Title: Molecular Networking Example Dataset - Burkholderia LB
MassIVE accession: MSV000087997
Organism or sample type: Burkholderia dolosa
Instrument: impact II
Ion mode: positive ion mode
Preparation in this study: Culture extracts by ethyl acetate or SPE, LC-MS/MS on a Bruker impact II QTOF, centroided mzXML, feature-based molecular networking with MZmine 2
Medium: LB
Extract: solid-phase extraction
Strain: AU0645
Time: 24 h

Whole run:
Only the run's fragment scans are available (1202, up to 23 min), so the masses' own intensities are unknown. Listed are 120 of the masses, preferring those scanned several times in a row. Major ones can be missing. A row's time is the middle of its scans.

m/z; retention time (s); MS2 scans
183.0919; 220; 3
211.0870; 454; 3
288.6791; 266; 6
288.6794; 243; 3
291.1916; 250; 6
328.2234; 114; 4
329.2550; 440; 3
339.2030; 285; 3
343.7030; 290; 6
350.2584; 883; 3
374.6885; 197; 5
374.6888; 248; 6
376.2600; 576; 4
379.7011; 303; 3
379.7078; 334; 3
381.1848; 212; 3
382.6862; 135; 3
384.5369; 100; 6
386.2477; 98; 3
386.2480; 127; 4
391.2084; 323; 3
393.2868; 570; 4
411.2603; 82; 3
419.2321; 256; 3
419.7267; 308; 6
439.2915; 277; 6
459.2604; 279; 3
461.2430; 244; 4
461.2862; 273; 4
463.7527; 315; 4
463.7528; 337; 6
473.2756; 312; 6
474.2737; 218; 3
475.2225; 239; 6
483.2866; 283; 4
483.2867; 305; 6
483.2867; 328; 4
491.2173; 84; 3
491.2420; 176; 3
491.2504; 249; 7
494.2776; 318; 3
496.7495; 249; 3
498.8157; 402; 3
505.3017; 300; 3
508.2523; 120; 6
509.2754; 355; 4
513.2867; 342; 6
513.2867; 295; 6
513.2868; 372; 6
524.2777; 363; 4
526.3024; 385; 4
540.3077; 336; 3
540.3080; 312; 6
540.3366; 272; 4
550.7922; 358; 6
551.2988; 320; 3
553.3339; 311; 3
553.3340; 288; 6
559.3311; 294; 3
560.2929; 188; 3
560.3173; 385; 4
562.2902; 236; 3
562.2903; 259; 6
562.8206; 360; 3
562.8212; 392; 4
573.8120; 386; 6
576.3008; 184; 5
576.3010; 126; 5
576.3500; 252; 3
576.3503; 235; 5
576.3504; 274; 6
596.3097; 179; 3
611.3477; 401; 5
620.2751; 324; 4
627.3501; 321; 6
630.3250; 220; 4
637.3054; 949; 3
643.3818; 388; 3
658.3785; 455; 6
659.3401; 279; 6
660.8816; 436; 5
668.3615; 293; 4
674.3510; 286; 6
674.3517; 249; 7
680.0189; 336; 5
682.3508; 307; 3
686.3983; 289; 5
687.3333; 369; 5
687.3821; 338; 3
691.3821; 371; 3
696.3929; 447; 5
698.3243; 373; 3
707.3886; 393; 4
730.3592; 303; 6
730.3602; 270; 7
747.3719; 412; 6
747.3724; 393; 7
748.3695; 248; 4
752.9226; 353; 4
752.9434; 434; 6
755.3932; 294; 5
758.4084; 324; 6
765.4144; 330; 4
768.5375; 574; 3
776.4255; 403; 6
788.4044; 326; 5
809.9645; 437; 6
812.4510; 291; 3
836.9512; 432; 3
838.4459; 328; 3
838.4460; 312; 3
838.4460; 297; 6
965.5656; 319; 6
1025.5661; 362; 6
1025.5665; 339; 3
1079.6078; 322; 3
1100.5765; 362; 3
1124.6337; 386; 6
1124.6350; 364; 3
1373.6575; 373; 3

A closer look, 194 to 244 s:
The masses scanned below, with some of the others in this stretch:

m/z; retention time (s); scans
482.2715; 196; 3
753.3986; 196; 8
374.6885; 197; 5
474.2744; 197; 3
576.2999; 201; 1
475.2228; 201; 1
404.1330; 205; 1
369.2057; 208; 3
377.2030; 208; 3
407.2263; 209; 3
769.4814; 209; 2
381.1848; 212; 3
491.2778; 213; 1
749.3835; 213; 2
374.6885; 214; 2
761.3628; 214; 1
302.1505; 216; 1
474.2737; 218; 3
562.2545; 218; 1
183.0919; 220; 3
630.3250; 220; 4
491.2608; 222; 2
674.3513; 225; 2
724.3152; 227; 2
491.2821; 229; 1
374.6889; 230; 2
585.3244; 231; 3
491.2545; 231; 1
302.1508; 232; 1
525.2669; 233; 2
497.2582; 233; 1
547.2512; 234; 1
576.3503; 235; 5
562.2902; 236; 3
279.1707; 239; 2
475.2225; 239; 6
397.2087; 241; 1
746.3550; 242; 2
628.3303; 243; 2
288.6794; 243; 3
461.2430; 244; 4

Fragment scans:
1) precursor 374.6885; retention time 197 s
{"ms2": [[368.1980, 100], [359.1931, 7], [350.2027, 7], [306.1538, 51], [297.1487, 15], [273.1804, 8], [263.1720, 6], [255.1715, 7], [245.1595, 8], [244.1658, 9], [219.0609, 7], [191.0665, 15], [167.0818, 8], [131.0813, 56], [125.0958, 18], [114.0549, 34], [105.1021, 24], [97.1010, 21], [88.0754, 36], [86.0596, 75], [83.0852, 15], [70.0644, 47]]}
By mass alone: 105.1021 C4H13N2O+, 97.1010 C7H13+, 88.0754 C4H10NO+, 86.0596 C4H8NO+, 83.0852 C6H11+, 70.0644 C4H8N+.

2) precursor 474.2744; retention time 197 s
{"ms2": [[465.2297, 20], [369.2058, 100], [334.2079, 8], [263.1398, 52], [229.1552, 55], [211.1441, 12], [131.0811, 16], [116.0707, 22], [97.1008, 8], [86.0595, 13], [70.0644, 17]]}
By mass alone: 116.0707 C5H10NO2+, 97.1008 C7H13+, 86.0595 C4H8NO+, 70.0644 C4H8N+. Ranked ion formulas (unconfirmed): C29H36N3O3+ 0.10.

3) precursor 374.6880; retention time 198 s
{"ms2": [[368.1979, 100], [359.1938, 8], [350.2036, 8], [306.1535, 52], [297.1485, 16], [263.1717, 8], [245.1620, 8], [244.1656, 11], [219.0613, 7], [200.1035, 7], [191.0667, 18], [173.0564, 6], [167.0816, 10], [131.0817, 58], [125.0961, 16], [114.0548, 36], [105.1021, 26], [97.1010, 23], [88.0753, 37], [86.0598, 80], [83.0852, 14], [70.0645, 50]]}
By mass alone: 105.1021 C4H13N2O+, 97.1010 C7H13+, 88.0753 C4H10NO+, 86.0598 C4H8NO+, 83.0852 C6H11+, 70.0645 C4H8N+.

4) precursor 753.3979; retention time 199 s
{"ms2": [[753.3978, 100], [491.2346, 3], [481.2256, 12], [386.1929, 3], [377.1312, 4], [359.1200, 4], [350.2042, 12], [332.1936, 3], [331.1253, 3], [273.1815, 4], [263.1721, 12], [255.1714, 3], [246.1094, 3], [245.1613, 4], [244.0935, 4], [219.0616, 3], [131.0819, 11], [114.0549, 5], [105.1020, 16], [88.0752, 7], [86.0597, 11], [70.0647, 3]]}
By mass alone: 105.1020 C4H13N2O+, 88.0752 C4H10NO+, 86.0597 C4H8NO+, 70.0647 C4H8N+.

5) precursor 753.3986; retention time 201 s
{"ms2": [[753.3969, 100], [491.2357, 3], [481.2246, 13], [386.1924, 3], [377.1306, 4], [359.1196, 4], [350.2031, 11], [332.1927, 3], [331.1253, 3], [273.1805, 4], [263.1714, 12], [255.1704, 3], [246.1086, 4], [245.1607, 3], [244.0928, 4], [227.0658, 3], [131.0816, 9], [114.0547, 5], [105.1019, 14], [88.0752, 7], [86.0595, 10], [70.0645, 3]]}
By mass alone: 105.1019 C4H13N2O+, 88.0752 C4H10NO+, 86.0595 C4H8NO+, 70.0645 C4H8N+. Ranked ion formulas (unconfirmed): C35H57N6O12+ 0.10.

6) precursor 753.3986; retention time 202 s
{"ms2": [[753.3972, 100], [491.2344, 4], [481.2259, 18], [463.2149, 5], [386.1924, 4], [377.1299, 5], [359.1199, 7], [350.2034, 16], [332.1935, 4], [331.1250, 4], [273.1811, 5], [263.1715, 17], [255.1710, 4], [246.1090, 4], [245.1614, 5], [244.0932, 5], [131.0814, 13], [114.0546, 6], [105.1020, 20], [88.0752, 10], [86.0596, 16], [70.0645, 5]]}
By mass alone: 105.1020 C4H13N2O+, 88.0752 C4H10NO+, 86.0596 C4H8NO+, 70.0645 C4H8N+. Ranked ion formulas (unconfirmed): C34H61N2O16+ 0.08.

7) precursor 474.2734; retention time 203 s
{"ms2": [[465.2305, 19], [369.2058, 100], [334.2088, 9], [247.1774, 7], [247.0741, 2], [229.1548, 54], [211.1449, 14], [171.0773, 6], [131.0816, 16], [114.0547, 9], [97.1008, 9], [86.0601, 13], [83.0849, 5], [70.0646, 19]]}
By mass alone: 97.1008 C7H13+, 86.0601 C4H8NO+, 83.0849 C6H11+, 70.0646 C4H8N+. Ranked ion formulas (unconfirmed): C29H36N3O3+ 0.09.

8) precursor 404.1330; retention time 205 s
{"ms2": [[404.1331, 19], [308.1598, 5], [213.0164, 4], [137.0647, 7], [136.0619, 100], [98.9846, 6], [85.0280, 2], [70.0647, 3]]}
[M+H]+ of C14H22N5O7P; a weak lead is B-Factor, CCCCOP(=O)(O)OC1C(CO)OC(n2cnc3c(N)ncnc32)C1O or something close to it. Class: Purine nucleotides.
Structure candidates for C14H22N5O7P [M+H]+, most likely first: 0.25 B-Factor, CCCCOP(=O)(O)OC1C(CO)OC(n2cnc3c(N)ncnc32)C1O | 0.75 other

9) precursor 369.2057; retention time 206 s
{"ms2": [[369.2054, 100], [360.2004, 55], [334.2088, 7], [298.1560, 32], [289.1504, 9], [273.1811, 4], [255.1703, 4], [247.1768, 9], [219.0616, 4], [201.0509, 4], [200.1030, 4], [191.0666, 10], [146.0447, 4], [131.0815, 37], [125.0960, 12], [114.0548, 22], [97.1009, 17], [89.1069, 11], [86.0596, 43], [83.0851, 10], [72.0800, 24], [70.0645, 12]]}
By mass alone: 97.1009 C7H13+, 89.1069 C4H13N2+, 86.0596 C4H8NO+, 83.0851 C6H11+, 72.0800 C4H10N+, 70.0645 C4H8N+.

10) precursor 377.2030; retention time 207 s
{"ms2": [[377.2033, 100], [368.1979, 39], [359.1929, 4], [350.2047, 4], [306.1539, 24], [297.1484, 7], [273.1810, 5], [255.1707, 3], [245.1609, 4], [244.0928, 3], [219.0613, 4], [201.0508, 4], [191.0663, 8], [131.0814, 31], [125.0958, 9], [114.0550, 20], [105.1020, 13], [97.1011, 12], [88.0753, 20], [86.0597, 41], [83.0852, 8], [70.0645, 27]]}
By mass alone: 105.1020 C4H13N2O+, 97.1011 C7H13+, 88.0753 C4H10NO+, 86.0597 C4H8NO+, 83.0852 C6H11+, 70.0645 C4H8N+.

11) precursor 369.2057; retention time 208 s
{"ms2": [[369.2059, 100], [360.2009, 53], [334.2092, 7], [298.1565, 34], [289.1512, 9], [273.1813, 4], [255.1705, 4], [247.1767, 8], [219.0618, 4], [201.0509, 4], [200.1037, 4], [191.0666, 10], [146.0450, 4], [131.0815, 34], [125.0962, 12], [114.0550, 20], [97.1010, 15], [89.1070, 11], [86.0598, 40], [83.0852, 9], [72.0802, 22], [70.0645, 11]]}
By mass alone: 97.1010 C7H13+, 89.1070 C4H13N2+, 86.0598 C4H8NO+, 83.0852 C6H11+, 72.0802 C4H10N+, 70.0645 C4H8N+.

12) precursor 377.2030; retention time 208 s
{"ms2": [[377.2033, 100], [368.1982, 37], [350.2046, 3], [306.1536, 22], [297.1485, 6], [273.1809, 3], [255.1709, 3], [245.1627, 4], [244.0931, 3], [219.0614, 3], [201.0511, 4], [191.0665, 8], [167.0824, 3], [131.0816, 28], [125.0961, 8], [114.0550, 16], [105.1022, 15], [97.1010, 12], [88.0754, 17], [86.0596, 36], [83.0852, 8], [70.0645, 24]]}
Neutral losses: C5H8O4 to 245.1627. By mass alone: 105.1022 C4H13N2O+, 97.1010 C7H13+, 88.0754 C4H10NO+, 86.0596 C4H8NO+, 83.0852 C6H11+, 70.0645 C4H8N+.

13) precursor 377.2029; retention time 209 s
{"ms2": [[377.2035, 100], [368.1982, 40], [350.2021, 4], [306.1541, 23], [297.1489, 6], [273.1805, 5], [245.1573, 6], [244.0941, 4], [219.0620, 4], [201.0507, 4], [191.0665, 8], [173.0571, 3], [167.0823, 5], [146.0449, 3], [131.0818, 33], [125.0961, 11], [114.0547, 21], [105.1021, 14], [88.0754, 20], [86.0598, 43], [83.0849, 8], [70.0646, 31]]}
By mass alone: 105.1021 C4H13N2O+, 88.0754 C4H10NO+, 86.0598 C4H8NO+, 83.0849 C6H11+, 70.0646 C4H8N+.

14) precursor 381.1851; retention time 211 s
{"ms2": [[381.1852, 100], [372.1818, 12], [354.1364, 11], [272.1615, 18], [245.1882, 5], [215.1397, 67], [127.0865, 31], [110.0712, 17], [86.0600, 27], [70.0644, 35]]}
By mass alone: 86.0600 C4H8NO+, 70.0644 C4H8N+. Ranked ion formulas (unconfirmed): C15H29N2O9+ 0.10.

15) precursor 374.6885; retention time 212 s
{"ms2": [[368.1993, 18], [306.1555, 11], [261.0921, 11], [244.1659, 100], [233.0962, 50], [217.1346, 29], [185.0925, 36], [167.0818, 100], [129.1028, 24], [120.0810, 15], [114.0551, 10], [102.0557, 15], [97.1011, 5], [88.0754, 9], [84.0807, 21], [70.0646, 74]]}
By mass alone: 120.0810 C8H10N+, 114.0551 C5H8NO2+, 102.0557 C4H8NO2+, 97.1011 C7H13+, 88.0754 C4H10NO+, 84.0807 C5H10N+, 70.0646 C4H8N+.

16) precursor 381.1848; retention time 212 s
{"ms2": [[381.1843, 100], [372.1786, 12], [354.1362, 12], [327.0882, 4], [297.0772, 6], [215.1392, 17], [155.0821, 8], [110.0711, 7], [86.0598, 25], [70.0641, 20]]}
By mass alone: 86.0598 C4H8NO+, 70.0641 C4H8N+.

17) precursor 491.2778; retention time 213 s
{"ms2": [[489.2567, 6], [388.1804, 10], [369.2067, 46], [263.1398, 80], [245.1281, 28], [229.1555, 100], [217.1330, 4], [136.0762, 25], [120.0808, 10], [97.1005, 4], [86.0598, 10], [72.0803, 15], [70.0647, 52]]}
By mass alone: 86.0598 C4H8NO+, 72.0803 C4H10N+, 70.0647 C4H8N+.

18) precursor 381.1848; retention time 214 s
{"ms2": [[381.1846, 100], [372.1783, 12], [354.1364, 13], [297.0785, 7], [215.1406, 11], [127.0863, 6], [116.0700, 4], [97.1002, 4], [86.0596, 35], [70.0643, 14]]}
By mass alone: 116.0700 C5H10NO2+, 97.1002 C7H13+, 86.0596 C4H8NO+, 70.0643 C4H8N+.

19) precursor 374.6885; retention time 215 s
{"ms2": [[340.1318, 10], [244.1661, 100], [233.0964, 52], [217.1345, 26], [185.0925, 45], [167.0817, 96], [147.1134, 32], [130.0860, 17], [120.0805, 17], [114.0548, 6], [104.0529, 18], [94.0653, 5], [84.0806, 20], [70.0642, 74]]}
By mass alone: 84.0806 C5H10N+, 70.0642 C4H8N+.

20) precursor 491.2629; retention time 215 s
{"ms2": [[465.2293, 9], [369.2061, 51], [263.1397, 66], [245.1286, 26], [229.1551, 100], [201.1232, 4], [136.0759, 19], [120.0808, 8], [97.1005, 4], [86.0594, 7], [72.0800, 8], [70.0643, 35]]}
By mass alone: 86.0594 C4H8NO+, 72.0800 C4H10N+, 70.0643 C4H8N+.

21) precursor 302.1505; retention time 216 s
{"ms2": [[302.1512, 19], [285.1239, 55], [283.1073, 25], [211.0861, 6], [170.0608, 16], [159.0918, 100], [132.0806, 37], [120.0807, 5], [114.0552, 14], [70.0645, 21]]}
Likely trp-pro, NC(Cc1c[nH]c2ccccc12)C(=O)N1CCCC1C(=O)O or a close isomer (C16H19N3O3, [M+H]+). Class: Carboxylic acids and derivatives.
Peak formulas, by exact mass: 70.0645 C4H8N+ | 114.0552 C5H8NO2+ | 120.0807 C8H10N+ | 132.0806 C9H10N+ | 159.0918 C10H11N2+ | 170.0608 C11H8NO+ | 211.0861 C13H11N2O+ (C3H9NO2 lost) | 285.1239 C16H17N2O3+ (NH3 lost) | 302.1512 C16H20N3O3+ (precursor)

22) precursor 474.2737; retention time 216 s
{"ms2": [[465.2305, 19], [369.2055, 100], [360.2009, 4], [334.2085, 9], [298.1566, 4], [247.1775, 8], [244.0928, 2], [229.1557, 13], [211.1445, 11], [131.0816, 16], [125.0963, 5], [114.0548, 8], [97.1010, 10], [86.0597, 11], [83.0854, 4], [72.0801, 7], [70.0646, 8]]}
By mass alone: 97.1010 C7H13+, 86.0597 C4H8NO+, 72.0801 C4H10N+, 70.0646 C4H8N+.

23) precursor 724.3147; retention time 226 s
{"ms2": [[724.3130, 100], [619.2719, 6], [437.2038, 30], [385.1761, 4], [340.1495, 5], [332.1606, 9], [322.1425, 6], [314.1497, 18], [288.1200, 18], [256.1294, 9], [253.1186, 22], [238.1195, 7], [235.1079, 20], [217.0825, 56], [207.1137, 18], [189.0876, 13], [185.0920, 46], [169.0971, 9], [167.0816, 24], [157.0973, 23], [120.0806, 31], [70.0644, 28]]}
Likely formula C31H45N7O13 ([M+H]+, ion C31H46N7O13+).
Peak formulas, by exact mass: 70.0644 C4H8N+ | 120.0806 C8H10N+ | 157.0973 C7H13N2O2+ | 167.0816 C8H11N2O2+ | 169.0971 C8H13N2O2+ | 185.0920 C8H13N2O3+ | 207.1137 C11H15N2O2+ | 235.1079 C12H15N2O3+ | 238.1195 C11H16N3O3+ | 314.1497 C17H20N3O3+ | 619.2719 C28H39N6O10+ | 724.3130 C31H46N7O13+ (precursor)

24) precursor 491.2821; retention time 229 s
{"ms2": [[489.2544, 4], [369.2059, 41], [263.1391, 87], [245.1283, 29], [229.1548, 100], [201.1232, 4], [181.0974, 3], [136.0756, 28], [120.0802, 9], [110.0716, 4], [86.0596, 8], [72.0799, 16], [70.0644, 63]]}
Likely formula C25H38N4O6 ([M+H]+, ion C25H39N4O6+). This scan alone may not settle the call.
Structure candidates for C25H38N4O6 [M+H]+, most likely first: 0.13 tyrosyl-l-valyl-l-prolyl-l-leucine, CC(C)CC(NC(=O)C1CCCN1C(=O)C(NC(=O)C(N)Cc1ccc(O)cc1)C(C)C)C(=O)O | 0.04 CCC(C)C(NC(=O)C1CCCN1C(=O)C(NC(=O)C(N)Cc1ccc(O)cc1)C(C)C)C(=O)O (in silico) | 0.83 other
Peak formulas, by exact mass: 70.0644 C4H8N+ | 72.0799 C4H10N+ | 86.0596 C4H8NO+ | 110.0716 C5H8N3+ | 120.0802 C8H10N+ | 136.0756 C8H10NO+ | 201.1232 C9H17N2O3+ | 229.1548 C11H21N2O3+ | 245.1283 C14H17N2O2+ | 263.1391 C14H19N2O3+ | 369.2059 C23H29O4+

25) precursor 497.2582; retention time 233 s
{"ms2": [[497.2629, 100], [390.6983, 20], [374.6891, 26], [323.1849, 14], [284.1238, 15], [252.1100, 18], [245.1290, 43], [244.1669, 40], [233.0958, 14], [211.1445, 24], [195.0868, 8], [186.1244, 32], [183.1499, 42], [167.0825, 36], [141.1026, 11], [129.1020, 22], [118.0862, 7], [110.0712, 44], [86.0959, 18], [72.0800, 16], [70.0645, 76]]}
By mass alone: 118.0862 C5H12NO2+, 86.0959 C5H12N+, 72.0800 C4H10N+, 70.0645 C4H8N+.

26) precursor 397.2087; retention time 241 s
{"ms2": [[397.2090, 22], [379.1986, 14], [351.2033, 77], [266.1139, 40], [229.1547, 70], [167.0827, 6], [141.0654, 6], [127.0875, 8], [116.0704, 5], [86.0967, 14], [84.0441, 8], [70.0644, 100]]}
Likely formula C18H28N4O6 ([M+H]+, ion C18H29N4O6+). Class: Polypeptides.
Structure candidates for C18H28N4O6 [M+H]+, most likely first: 0.11 CCC(C)C(NC(=O)C1CCCN1C(=O)CNC(=O)C1CCC(=O)N1)C(=O)O (in silico) | 0.03 CC(C)CC(NC(=O)C1CCCN1C(=O)CNC(=O)C1CCC(=O)N1)C(=O)O (in silico) | 0.86 other
Peak formulas, by exact mass: 70.0644 C4H8N+ | 84.0441 C4H6NO+ | 86.0967 C5H12N+ | 116.0704 C5H10NO2+ | 127.0875 C6H11N2O+ | 141.0654 C6H9N2O2+ | 167.0827 C8H11N2O2+ | 229.1547 C11H21N2O3+ | 266.1139 C12H16N3O4+ | 351.2033 C17H27N4O4+ (CH2O2 lost) | 379.1986 C18H27N4O5+ (H2O lost) | 397.2090 C18H29N4O6+ (precursor)

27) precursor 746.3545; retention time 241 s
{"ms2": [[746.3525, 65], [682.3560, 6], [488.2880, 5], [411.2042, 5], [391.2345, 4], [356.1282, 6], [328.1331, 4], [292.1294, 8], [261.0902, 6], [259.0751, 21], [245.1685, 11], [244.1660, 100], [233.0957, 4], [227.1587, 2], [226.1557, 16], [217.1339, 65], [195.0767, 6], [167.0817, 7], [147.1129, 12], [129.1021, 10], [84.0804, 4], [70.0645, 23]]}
Likely formula C35H51N7O9S ([M+H]+, ion C35H52N7O9S+). Class: Polypeptides.
Structure candidates for C35H51N7O9S [M+H]+, most likely first: 0.20 CS(=O)CCC(NC(=O)C1CCC(=O)N1)C(=O)N1CCCC1C(=O)NC(Cc1ccccc1)C(=O)N1CCCC1C(=O)NC(CCCCN)C(=O)O (in silico) | 0.80 other
Peak formulas, by exact mass: 70.0645 C4H8N+ | 84.0804 C5H10N+ | 129.1021 C6H13N2O+ | 147.1129 C6H15N2O2+ | 167.0817 C8H11N2O2+ | 195.0767 C9H11N2O3+ | 217.1339 C13H17N2O+ | 226.1557 C11H20N3O2+ | 244.1660 C11H22N3O3+ | 746.3525 C35H52N7O9S+ (precursor)

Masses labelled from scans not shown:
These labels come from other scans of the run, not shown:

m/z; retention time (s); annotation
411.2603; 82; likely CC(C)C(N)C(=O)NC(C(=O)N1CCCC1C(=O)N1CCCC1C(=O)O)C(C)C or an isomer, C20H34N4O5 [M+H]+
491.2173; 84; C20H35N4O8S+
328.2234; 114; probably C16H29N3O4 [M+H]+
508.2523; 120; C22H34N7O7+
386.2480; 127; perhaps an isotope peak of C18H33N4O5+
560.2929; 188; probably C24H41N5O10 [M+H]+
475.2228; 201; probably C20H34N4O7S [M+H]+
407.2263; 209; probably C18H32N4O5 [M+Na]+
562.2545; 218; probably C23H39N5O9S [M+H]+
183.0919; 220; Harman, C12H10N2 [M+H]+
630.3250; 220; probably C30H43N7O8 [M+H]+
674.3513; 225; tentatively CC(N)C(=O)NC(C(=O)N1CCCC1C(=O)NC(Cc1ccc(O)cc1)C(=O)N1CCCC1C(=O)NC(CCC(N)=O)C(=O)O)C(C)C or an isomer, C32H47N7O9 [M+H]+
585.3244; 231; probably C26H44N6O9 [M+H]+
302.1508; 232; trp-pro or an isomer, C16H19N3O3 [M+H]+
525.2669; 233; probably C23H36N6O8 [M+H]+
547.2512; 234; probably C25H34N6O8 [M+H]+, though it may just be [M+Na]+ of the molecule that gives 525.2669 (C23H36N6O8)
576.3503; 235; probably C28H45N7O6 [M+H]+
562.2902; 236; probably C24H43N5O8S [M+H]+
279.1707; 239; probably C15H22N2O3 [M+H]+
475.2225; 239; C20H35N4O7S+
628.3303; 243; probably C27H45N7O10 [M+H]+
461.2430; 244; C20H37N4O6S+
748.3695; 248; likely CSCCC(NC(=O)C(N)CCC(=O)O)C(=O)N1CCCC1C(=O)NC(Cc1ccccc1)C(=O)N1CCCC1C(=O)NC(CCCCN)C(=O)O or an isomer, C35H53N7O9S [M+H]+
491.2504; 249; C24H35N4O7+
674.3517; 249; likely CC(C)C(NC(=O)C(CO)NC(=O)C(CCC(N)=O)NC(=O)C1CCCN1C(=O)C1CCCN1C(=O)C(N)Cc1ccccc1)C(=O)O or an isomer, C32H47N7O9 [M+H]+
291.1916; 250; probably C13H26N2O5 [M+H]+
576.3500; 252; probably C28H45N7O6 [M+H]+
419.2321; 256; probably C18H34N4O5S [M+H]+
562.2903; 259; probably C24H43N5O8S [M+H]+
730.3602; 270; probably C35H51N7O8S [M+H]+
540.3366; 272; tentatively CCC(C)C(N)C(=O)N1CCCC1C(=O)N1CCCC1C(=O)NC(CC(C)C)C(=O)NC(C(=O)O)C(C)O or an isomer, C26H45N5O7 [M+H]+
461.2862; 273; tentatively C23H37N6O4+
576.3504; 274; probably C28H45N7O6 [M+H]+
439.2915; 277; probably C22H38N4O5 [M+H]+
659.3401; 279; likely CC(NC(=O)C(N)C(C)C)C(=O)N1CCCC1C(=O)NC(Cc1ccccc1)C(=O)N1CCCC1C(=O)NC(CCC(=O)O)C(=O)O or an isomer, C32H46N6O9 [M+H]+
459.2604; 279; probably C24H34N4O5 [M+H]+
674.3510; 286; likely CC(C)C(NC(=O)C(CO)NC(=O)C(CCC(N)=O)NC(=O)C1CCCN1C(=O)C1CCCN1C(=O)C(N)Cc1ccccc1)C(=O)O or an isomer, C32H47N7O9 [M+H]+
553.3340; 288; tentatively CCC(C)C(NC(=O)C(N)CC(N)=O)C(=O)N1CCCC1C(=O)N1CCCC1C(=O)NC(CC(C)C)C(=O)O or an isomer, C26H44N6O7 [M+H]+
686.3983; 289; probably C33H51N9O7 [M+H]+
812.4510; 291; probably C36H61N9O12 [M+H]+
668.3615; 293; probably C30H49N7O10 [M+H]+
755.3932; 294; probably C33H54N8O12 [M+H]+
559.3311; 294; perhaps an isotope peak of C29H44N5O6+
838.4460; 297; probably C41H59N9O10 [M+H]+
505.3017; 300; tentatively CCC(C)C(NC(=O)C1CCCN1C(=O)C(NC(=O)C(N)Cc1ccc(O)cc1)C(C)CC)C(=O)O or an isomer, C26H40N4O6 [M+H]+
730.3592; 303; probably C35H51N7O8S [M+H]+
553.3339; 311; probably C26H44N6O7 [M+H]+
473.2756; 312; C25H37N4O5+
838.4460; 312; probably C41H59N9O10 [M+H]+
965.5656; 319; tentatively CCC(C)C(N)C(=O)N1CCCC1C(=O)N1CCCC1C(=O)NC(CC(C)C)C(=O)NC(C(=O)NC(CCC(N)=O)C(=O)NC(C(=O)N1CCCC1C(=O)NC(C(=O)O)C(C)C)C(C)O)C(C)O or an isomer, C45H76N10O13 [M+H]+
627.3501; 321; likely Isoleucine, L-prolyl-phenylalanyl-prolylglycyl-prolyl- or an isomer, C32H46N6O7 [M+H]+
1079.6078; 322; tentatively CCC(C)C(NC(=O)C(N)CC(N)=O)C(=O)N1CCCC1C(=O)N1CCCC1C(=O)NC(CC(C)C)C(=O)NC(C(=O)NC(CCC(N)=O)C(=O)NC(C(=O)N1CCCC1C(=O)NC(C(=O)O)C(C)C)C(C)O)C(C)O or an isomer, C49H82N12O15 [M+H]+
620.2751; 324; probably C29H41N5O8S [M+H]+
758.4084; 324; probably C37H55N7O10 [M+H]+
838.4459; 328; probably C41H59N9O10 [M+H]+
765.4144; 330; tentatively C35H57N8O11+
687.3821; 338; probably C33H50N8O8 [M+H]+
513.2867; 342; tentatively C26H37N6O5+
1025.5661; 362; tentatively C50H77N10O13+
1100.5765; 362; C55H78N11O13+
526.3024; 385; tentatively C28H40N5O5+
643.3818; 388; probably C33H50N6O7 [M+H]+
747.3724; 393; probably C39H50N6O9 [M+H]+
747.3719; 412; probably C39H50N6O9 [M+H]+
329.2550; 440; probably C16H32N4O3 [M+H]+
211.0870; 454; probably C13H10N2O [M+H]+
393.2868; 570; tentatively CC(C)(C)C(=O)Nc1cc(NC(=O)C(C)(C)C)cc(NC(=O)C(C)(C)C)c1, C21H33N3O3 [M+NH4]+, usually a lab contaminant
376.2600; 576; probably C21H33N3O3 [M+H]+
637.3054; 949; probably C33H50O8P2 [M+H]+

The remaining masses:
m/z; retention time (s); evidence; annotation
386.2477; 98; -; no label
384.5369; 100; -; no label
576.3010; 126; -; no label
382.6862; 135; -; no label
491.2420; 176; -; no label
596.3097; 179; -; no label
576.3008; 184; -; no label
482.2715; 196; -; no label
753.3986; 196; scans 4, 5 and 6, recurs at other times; no label (perhaps background, or a peak's tail)
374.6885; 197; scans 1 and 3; no label
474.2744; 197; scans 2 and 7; no label
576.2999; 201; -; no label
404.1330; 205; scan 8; tentatively B-Factor or an isomer, C14H22N5O7P [M+H]+
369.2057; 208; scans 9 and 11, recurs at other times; no label (perhaps background, or a peak's tail)
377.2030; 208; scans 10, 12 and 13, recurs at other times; no label (perhaps background, or a peak's tail)
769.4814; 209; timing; probably [2M+H]+ of the molecule that gives 407.2263 (C18H32N4O5)
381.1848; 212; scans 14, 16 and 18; no label
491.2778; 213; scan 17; no label
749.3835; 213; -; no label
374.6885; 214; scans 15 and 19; no label
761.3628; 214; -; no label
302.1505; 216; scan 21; likely trp-pro or an isomer, C16H19N3O3 [M+H]+
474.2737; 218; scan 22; no label
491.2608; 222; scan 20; no label
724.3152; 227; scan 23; probably C31H45N7O13 [M+H]+
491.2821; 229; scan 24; probably C25H38N4O6 [M+H]+
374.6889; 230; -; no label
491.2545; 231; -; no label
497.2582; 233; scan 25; no label
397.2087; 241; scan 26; probably C18H28N4O6 [M+H]+
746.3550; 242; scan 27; probably C35H51N7O9S [M+H]+
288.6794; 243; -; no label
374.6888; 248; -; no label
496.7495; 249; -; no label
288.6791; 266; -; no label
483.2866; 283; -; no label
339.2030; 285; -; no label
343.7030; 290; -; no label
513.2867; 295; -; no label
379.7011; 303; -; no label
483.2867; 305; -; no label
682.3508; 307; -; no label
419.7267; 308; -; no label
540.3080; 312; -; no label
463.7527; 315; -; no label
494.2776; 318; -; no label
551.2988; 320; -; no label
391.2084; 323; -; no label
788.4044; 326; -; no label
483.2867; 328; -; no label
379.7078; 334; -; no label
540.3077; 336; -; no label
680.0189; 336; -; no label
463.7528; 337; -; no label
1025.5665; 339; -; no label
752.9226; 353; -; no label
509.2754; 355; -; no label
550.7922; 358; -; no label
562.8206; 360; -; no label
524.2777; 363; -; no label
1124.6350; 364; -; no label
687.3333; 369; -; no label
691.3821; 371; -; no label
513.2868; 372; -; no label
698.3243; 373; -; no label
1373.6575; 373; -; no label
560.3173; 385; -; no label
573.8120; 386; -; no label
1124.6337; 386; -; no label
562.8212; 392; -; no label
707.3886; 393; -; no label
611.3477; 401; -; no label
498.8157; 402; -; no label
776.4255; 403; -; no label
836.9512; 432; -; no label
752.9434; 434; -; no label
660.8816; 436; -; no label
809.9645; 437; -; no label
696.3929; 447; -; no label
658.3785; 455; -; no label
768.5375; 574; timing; probably [2M+NH4]+ of the molecule that gives 393.2868 (C21H33N3O3), usually a lab contaminant
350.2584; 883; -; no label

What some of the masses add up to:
- At 209 s, 2 masses probably come from one molecule, C18H32N4O5: 407.2263 [M+Na]+ and 769.4814 [2M+H]+.
- At 570 s, 2 masses probably come from one molecule, tentatively CC(C)(C)C(=O)Nc1cc(NC(=O)C(C)(C)C)cc(NC(=O)C(C)(C)C)c1 (C21H33N3O3), usually a lab contaminant: 393.2868 [M+NH4]+ and 768.5375 [2M+NH4]+.